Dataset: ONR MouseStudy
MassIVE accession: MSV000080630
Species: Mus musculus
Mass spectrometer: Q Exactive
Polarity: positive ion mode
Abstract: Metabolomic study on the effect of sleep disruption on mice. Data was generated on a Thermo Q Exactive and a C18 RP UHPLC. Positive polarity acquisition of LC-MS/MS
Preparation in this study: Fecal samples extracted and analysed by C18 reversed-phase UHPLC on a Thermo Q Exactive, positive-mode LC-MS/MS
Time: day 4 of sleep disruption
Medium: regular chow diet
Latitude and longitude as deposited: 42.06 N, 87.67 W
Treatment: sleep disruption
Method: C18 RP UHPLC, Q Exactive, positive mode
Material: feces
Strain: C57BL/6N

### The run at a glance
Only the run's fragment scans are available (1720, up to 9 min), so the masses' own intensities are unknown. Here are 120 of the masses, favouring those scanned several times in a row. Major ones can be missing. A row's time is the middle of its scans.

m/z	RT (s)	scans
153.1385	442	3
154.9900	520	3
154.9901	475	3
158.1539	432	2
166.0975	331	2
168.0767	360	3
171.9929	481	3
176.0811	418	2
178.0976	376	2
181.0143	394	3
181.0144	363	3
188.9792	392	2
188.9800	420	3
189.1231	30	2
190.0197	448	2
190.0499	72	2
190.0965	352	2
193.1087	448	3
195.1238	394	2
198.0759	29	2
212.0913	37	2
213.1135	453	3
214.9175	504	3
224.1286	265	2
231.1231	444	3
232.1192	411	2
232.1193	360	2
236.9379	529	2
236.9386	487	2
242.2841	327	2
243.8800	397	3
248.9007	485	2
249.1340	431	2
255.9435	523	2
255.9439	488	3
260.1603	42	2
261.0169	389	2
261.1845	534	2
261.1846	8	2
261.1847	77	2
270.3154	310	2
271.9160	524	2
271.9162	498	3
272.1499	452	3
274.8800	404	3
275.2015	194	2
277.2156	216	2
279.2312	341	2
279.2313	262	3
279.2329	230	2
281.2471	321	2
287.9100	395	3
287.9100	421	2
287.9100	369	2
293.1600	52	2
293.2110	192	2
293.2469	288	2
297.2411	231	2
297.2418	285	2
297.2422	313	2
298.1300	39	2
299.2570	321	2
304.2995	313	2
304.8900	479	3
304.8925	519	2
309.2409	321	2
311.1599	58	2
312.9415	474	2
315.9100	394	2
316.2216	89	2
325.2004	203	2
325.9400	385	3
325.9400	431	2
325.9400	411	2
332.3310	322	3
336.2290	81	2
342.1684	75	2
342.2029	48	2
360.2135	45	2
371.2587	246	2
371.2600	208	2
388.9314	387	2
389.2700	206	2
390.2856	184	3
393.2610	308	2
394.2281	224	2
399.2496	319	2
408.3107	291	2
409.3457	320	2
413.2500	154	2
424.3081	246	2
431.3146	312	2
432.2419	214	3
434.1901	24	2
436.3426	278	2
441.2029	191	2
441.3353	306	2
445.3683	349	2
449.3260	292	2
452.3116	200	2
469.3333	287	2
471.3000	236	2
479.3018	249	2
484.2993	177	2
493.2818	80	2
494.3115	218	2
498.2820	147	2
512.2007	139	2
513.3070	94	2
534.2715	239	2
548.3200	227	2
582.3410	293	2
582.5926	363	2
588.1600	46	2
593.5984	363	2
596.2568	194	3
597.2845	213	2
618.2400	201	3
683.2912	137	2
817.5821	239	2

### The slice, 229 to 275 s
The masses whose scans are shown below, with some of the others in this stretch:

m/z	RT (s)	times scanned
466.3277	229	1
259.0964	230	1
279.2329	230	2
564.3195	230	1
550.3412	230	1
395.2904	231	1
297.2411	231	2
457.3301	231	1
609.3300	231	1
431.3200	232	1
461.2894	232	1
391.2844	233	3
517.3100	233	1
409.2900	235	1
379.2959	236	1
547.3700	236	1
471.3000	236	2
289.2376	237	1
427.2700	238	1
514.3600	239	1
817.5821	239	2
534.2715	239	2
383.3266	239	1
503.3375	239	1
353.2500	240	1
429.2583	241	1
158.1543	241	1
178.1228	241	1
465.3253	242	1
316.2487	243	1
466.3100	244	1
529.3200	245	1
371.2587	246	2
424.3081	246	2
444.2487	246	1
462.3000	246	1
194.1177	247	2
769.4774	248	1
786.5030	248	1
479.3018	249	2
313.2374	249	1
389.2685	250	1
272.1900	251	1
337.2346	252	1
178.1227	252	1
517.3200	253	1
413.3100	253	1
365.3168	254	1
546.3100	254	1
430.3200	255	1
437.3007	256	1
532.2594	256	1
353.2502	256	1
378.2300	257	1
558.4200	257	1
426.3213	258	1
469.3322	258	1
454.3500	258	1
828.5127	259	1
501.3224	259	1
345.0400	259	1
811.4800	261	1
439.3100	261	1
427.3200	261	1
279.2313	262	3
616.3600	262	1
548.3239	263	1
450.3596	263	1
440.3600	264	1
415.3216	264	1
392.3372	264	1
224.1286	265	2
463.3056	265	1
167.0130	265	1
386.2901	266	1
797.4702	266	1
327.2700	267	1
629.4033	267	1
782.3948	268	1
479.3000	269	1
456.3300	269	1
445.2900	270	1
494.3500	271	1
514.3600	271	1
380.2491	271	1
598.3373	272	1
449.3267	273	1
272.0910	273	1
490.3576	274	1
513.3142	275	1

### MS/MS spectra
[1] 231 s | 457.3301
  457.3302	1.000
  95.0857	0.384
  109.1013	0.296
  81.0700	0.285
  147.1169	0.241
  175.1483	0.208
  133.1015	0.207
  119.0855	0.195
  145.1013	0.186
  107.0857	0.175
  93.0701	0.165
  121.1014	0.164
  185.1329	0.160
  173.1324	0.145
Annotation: Composition C29H45O4+; not identified further. This scan alone may not settle the call.

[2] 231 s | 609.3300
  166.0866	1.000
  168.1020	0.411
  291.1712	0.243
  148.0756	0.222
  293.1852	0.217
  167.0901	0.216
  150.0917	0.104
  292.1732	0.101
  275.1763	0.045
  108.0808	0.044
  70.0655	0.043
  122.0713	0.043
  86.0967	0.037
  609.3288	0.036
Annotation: Composition C33H45N4O7+; not identified further. Likely class: Tetrapyrroles and derivatives.

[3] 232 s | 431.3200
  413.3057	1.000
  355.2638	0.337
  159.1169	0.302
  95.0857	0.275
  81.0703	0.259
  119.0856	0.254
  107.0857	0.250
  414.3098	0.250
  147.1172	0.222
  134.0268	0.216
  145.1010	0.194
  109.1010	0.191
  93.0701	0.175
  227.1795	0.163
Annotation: Small ions: 159.1169 C12H15+, 119.0856 C9H11+, 107.0857 C8H11+, 95.0857 C7H11+, 81.0703 C6H9+. No formula scored well. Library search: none.

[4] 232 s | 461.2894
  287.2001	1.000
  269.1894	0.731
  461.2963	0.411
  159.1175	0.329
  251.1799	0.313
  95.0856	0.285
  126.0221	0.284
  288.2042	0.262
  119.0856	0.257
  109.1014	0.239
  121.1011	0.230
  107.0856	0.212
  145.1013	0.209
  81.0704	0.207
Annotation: Tentative composition C27H41O6+.

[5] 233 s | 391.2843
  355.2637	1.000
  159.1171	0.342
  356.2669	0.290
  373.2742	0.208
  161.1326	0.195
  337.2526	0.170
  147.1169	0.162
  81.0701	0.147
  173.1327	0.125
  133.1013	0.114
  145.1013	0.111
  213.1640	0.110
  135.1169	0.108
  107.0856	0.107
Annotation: Losses from the precursor: H2O to 373.2742, 2 H2O to 355.2637, 3 H2O to 337.2526. [M+H-H2O]+ of C24H40O5; probably cholic acid, CC(CCC(=O)O)C1CCC2C3C(O)CC4CC(O)CCC4(C)C3CC(O)C12C or a near isomer. Likely class: Steroids and steroid derivatives.
Chance of each structure: cholic acid, CC(CCC(=O)O)C1CCC2C3C(O)CC4CC(O)CCC4(C)C3CC(O)C12C as [M+H-H2O]+: 35%; CC(CCC(=O)O)C1CCC2C3CCC4CC(O)CCC4(C)C34OC4CC12C as [M+H]+: 4%; 3beta-Hydroxy-11-oxo-5beta-cholan-24-oic Acid, CC(CCC(=O)O)C1CCC2C3CCC4CC(O)CCC4(C)C3C(=O)CC12C as [M+H]+: 4%; CC(CCC(=O)O)C1CCC2C3C(O)CC4CC(O)CCC4(C)C3C(O)CC12C as [M+H-H2O]+: 4%; 3alpha,12alpha,15alpha-Trihydroxy-5beta-cholan-24-oic Acid, CC(CCC(=O)O)C1CC(O)C2C3CCC4CC(O)CCC4(C)C3CC(O)C12C as [M+H-H2O]+: 4%; not listed: 49%

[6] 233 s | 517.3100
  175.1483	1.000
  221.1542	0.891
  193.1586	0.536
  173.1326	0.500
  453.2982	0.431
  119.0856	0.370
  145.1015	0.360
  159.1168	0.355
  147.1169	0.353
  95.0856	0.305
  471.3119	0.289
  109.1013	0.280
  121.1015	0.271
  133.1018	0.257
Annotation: Small ions: 173.1326 C13H17+, 159.1168 C12H15+, 147.1169 C11H15+, 145.1015 C11H13+, 119.0856 C9H11+. Formula candidates: C29H45N2O4S+, score 0.26. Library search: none.

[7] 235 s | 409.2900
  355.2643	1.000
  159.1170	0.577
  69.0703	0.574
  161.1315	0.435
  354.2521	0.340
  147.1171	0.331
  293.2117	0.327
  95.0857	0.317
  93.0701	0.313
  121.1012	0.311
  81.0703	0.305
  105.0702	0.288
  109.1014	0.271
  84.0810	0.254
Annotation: Small ions: 159.1170 C12H15+, 147.1171 C11H15+, 95.0857 C7H11+, 93.0701 C7H9+, 69.0703 C5H9+. No formula scored well. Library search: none.

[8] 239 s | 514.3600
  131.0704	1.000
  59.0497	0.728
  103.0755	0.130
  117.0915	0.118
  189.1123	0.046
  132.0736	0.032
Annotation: Likely formula C24H48O10 ([M+NH4]+, ion C24H52NO10+).
Chance of each structure for C24H48O10 [M+NH4]+: CC(O)COC(C)COC(C)COC(C)COC(C)COC(C)COC(C)COC(C)C(=O)O (in silico): 16%; CC(O)COC(C)COC(C)COC(C)C(=O)OC(C)COC(C)COC(C)COC(C)CO: 8%; CC(O)COC(C)COC(C)COC(C)COC(C)COC(C)COC(C)COCCC(=O)O: 4%; not listed: 72%

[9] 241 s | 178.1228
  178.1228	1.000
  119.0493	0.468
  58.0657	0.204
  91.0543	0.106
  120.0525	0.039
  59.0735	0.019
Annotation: Composition C11H16NO+; not identified further. Likely class: Benzene and substituted derivatives.
Chance of each structure for C11H16NO [M]+: (3-formylphenyl)methyl-trimethylazanium, C[N+](C)(C)Cc1cccc(C=O)c1: 34%; (2-formylphenyl)methyl-trimethylazanium, C[N+](C)(C)Cc1ccccc1C=O: 27%; trimethyl(phenacyl)azanium, C[N+](C)(C)CC(=O)c1ccccc1: 16%; (4-formylphenyl)methyl-trimethylazanium, C[N+](C)(C)Cc1ccc(C=O)cc1: 4%; not listed: 19%

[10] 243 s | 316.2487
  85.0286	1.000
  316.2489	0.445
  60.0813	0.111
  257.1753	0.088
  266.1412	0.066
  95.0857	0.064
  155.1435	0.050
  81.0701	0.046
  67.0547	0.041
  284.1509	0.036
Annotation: [M+H]+ of CAR 10:0, C17H33NO4 (rule-based lipid annotation).

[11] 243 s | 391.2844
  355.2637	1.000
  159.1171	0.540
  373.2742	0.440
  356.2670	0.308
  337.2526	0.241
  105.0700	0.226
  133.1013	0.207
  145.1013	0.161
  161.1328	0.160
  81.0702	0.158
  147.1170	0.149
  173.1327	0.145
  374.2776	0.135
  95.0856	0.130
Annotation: Composition C24H39O4+; not identified further. Likely class: Steroids and steroid derivatives.

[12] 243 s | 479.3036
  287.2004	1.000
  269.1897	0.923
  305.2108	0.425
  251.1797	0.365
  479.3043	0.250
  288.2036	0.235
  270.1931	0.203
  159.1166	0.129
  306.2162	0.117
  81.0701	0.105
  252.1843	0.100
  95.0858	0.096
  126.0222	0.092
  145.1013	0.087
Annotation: Likely formula C27H42O7 ([M+H]+, ion C27H43O7+). Likely class: Steroids and steroid derivatives.

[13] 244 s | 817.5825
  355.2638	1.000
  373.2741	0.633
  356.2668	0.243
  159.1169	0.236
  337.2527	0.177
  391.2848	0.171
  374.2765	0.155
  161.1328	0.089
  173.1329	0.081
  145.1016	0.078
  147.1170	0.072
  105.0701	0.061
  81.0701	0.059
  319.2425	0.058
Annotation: Composition C48H81O10+; not identified further. Likely class: Steroids and steroid derivatives.

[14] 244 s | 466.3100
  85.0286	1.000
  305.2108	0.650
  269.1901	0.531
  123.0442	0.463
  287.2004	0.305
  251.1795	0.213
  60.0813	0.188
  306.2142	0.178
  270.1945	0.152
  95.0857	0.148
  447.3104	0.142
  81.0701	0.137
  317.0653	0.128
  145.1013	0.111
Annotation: Small ions: 145.1013 C11H13+, 95.0857 C7H11+, 85.0286 C4H5O2+, 81.0701 C6H9+, 60.0813 C3H10N+. Often a marker: 85.0286 (the acylcarnitine marker); isomers are possible. Formula candidates: C25H44N3O3S+, score 0.15. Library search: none.

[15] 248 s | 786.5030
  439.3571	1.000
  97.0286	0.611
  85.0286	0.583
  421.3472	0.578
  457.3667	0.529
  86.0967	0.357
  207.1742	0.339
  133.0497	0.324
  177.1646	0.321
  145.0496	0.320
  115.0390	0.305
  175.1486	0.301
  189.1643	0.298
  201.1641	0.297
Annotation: Composition C41H72NO13+; not identified further. Likely class: Prenol lipids.

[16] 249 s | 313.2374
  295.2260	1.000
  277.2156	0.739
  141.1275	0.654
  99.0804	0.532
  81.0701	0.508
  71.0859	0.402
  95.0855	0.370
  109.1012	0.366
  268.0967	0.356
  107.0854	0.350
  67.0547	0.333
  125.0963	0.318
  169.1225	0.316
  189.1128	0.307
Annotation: Composition C18H33O4+; not identified further.
Chance of each structure for C18H32O4 [M+H]+: CCCCCC(=O)CCCC(=O)CCCCCCCC(=O)O (in silico): 8%; not listed: 92%

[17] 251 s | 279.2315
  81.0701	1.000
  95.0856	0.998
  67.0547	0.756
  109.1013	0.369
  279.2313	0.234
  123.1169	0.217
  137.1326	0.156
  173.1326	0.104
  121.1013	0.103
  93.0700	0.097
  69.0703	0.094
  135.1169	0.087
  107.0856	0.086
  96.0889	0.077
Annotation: Composition C18H31O2+; not identified further. Likely class: Fatty Acyls.

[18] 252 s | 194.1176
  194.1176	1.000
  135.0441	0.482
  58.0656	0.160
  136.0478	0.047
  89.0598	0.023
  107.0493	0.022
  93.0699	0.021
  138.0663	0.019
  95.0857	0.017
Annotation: Composition C11H16NO2+; not identified further.
Chance of each structure for C11H16NO2 [M]+: (4-carboxyphenyl)methyl-trimethylazanium, C[N+](C)(C)Cc1ccc(C(=O)O)cc1: 15%; not listed: 85%

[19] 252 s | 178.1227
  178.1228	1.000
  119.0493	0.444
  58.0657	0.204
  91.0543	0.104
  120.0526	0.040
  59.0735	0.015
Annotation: Composition C11H16NO+; not identified further. Likely class: Benzene and substituted derivatives.
Chance of each structure for C11H16NO [M]+: (3-formylphenyl)methyl-trimethylazanium, C[N+](C)(C)Cc1cccc(C=O)c1: 34%; (2-formylphenyl)methyl-trimethylazanium, C[N+](C)(C)Cc1ccccc1C=O: 27%; trimethyl(phenacyl)azanium, C[N+](C)(C)CC(=O)c1ccccc1: 16%; (4-formylphenyl)methyl-trimethylazanium, C[N+](C)(C)Cc1ccc(C=O)cc1: 4%; not listed: 19%

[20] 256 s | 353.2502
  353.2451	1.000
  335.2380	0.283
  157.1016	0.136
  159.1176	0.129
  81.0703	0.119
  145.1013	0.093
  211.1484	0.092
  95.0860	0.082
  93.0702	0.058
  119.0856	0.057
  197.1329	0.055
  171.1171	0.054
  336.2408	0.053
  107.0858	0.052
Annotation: Composition C24H33O2+; not identified further. Likely class: Steroids and steroid derivatives.

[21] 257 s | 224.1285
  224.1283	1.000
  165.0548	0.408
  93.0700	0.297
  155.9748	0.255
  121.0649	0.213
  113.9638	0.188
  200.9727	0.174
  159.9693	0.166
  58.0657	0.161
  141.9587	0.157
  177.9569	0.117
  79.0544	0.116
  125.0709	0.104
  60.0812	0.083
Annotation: Composition C12H18NO3+; not identified further.

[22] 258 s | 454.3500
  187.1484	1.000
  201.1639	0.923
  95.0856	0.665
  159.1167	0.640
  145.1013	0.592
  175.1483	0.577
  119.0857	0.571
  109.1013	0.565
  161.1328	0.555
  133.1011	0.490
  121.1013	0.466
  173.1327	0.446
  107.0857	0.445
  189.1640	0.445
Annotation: Tentative composition C26H48NO5+.

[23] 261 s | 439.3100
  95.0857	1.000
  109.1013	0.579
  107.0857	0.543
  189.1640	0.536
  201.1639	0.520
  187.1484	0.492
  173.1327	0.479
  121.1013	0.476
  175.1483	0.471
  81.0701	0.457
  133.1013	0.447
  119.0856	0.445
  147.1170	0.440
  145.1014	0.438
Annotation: Small ions: 173.1327 C13H17+, 121.1013 C9H13+, 109.1013 C8H13+, 107.0857 C8H11+, 95.0857 C7H11+. Formula candidates: C31H39N2+, score 0.24. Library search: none.

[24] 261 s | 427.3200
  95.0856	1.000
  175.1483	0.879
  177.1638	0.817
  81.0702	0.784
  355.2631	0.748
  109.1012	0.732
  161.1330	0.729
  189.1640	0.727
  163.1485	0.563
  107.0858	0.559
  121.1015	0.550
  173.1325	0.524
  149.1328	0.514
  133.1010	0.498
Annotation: Small ions: 163.1485 C12H19+, 161.1330 C12H17+, 109.1012 C8H13+, 95.0856 C7H11+, 81.0702 C6H9+. No formula scored well. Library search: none.

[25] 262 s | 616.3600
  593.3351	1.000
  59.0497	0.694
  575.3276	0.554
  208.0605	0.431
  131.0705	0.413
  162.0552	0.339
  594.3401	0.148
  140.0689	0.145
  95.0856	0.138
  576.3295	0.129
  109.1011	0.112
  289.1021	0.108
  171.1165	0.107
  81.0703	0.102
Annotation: Small ions: 171.1165 C13H15+, 109.1011 C8H13+, 95.0856 C7H11+, 81.0703 C6H9+, 59.0497 C3H7O+. No formula scored well. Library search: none.

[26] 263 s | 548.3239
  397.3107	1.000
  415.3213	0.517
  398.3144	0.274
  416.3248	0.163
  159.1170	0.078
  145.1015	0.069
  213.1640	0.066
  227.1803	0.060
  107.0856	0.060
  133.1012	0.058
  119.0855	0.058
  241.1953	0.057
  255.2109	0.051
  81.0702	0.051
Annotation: Likely formula C27H46O8S ([M+NH4]+, ion C27H50NO8S+).

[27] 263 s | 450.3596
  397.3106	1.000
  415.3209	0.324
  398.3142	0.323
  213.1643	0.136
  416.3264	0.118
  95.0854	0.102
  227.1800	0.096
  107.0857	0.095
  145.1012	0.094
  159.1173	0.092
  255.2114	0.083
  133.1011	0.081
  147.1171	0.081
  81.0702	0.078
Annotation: Losses from the precursor: H2O + NH3 to 415.3209. Likely formula C27H44O4 ([M+NH4]+, ion C27H48NO4+). Likely class: Steroids and steroid derivatives.
Chance of each structure for C27H44O4 [M+NH4]+: 3beta,7alpha-Dihydroxy-5-cholestenoate, CC(CCCC(C)C1CCC2C3C(O)C=C4CC(O)CCC4(C)C3CCC12C)C(=O)O: 17%; CC(CCCC(C)C1CCC2C3=CCC4CC(O)CCC4(C)C3CC(O)C21C)C(=O)O (in silico): 3%; not listed: 80%

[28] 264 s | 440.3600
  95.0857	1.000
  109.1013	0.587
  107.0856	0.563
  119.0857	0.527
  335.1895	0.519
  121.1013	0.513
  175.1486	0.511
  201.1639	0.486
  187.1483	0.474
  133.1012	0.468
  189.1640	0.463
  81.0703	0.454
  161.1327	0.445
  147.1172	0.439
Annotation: Small ions: 121.1013 C9H13+, 119.0857 C9H11+, 109.1013 C8H13+, 107.0856 C8H11+, 95.0857 C7H11+. No formula scored well. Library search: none.

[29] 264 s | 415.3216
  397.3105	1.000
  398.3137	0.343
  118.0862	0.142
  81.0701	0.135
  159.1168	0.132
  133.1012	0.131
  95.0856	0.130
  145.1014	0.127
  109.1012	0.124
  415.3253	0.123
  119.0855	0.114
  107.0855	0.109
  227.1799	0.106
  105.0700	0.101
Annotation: Elutes with scan 27, and together they fit one molecule, C27H44O4, as [M+NH4]+ there and [M+H-H2O]+ here. Going by this scan only: Losses from the precursor: H2O to 397.3105. [M+H-2H2O]+ of C27H46O5; probably trihydroxycholestanoic acid, CC(CCCC(C)C1CCC2C3C(O)CC4CC(O)CCC4(C)C3CC(O)C12C)C(=O)O or a near isomer. Likely class: Steroids and steroid derivatives.
Chance of each structure for C27H46O5 [M+H-2H2O]+: trihydroxycholestanoic acid, CC(CCCC(C)C1CCC2C3C(O)CC4CC(O)CCC4(C)C3CC(O)C12C)C(=O)O: 21%; CC(CCCC(C)C1CC(O)C2C3C(O)CC4CC(O)CCC4(C)C3CCC12C)C(=O)O: 4%; CCC1C(O)C2C(CC(O)C3(C)C(C(C)CC(C)C(=O)O)CCC23)C2(C)CCC(O)CC12: 3%; not listed: 72%

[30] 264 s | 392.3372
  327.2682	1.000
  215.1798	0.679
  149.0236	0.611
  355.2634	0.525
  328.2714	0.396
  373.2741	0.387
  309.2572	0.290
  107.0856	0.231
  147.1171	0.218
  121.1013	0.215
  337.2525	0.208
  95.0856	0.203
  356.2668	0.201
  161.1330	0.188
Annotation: Small ions: 161.1330 C12H17+, 147.1171 C11H15+, 121.1013 C9H13+, 107.0856 C8H11+, 95.0856 C7H11+. No formula scored well. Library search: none.

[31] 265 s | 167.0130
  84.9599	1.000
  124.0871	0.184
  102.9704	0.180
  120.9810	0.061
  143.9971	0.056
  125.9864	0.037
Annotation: Reads as calcium adduct ion (CaC5H7N2O2+).

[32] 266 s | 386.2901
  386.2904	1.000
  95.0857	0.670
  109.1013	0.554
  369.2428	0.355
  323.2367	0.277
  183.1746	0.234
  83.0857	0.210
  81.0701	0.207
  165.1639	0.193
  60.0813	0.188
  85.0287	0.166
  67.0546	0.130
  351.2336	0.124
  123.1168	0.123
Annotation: Tentative composition C21H40NO5+.

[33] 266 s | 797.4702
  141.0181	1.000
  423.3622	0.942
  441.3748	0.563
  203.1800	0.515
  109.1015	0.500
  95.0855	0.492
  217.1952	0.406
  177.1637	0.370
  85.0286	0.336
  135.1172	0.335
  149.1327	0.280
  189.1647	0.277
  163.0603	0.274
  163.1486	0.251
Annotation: [M+H]+ of C42H68O14; a weak lead is Soyasaponin III, CC1(C)CC(O)C2(C)CCC3(C)C(=CCC4C5(C)CCC(OC6OC(C(=O)O)C(O)C(O)C6OC6OC(CO)C(O)C(O)C6O)C(C)(CO)C5CCC43C)C2C1 or something close to it.
Chance of each structure for C42H68O14 [M+H]+: Soyasaponin III, CC1(C)CC(O)C2(C)CCC3(C)C(=CCC4C5(C)CCC(OC6OC(C(=O)O)C(O)C(O)C6OC6OC(CO)C(O)C(O)C6O)C(C)(CO)C5CCC43C)C2C1: 29%; not listed: 71%

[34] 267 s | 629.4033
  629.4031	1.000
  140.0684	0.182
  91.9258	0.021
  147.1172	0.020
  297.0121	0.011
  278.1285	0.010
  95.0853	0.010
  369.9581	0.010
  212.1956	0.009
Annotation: Tentative composition C37H57O8+. This scan alone may not settle the call.

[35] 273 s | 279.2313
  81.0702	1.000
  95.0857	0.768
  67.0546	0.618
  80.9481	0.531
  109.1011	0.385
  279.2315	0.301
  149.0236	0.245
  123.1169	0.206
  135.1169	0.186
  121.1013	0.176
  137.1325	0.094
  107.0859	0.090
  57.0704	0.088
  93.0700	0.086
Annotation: Composition C18H31O2+; not identified further. Likely class: Fatty Acyls.

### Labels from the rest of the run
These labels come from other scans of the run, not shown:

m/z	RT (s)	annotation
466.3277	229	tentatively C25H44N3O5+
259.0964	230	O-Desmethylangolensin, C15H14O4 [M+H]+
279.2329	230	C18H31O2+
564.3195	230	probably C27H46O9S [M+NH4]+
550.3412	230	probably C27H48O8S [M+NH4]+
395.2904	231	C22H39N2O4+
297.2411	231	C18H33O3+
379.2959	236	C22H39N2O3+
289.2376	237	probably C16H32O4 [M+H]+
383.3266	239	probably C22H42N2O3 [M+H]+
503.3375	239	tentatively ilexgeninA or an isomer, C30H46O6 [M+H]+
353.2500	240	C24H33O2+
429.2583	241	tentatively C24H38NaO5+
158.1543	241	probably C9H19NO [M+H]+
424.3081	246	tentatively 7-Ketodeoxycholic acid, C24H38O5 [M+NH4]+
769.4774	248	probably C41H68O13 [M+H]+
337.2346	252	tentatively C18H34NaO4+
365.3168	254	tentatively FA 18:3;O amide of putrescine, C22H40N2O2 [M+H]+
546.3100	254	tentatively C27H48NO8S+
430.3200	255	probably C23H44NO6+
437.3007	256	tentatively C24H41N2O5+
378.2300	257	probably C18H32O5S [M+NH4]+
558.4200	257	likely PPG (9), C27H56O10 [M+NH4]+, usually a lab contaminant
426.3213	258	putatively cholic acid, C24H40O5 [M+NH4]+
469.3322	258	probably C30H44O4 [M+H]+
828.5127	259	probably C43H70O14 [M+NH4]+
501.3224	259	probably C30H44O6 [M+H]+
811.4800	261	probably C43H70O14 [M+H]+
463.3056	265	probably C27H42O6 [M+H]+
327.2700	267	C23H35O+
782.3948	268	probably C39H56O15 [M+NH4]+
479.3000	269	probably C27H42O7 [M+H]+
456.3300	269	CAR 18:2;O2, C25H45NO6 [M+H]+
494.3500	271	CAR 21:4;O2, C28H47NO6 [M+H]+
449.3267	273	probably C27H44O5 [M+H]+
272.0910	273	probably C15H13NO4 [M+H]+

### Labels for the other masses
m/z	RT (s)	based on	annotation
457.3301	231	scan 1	probably C29H45O4+
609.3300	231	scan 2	C33H45N4O7+
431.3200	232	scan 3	unknown
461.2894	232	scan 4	tentatively C27H41O6+
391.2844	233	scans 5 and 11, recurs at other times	likely cholic acid or an isomer, C24H40O5 [M+H-H2O]+ (perhaps background, or a peak's tail)
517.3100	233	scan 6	unknown
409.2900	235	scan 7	unknown
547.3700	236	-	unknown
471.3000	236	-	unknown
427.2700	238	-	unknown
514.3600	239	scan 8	probably C24H48O10 [M+NH4]+
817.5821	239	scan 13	C48H81O10+
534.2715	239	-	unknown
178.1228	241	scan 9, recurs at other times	C11H16NO+ (perhaps background, or a peak's tail)
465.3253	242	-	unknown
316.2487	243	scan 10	CAR 10:0, C17H33NO4 [M+H]+
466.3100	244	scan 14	unknown
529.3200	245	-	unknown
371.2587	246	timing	probably [M+H-2H2O]+ of the molecule that gives 424.3081 (tentatively 7-Ketodeoxycholic acid)
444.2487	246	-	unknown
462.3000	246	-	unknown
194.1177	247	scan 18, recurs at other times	C11H16NO2+ (perhaps background, or a peak's tail)
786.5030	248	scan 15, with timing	probably [M+NH4]+ of the molecule that gives 769.4774 (C41H68O13)
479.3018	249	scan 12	probably C27H42O7 [M+H]+
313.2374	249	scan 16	C18H33O4+
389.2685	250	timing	probably [M+H-H2O]+ of the molecule that gives 424.3081 (tentatively 7-Ketodeoxycholic acid)
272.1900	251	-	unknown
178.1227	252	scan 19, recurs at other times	C11H16NO+ (perhaps background, or a peak's tail)
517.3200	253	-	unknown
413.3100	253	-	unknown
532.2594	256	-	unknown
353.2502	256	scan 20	C24H33O2+
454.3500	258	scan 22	tentatively C26H48NO5+
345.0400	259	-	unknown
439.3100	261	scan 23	unknown
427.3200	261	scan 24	unknown
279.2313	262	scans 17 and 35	C18H31O2+
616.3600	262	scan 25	unknown
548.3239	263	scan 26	probably C27H46O8S [M+NH4]+
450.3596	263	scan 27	probably C27H44O4 [M+NH4]+
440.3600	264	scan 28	unknown
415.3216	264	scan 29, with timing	likely trihydroxycholestanoic acid or an isomer, C27H46O5 [M+H-2H2O]+, though it may just be [M+H-H2O]+ of the molecule that gives 450.3596 (C27H44O4)
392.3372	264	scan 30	unknown
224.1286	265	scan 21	C12H18NO3+
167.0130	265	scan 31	probably a calcium adduct ion
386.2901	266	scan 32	tentatively C21H40NO5+
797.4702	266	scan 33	tentatively Soyasaponin III or an isomer, C42H68O14 [M+H]+
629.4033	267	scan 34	tentatively C37H57O8+
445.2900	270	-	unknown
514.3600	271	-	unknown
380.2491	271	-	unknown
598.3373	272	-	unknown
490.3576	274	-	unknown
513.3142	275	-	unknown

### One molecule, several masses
- At 246 s, 3 masses probably come from one molecule, tentatively 7-Ketodeoxycholic acid (C24H38O5): 424.3081 [M+NH4]+, 389.2685 [M+H-H2O]+ and 371.2587 [M+H-2H2O]+.
- At 248 s, 2 masses probably come from one molecule, C41H68O13: 769.4774 [M+H]+ and 786.5030 [M+NH4]+.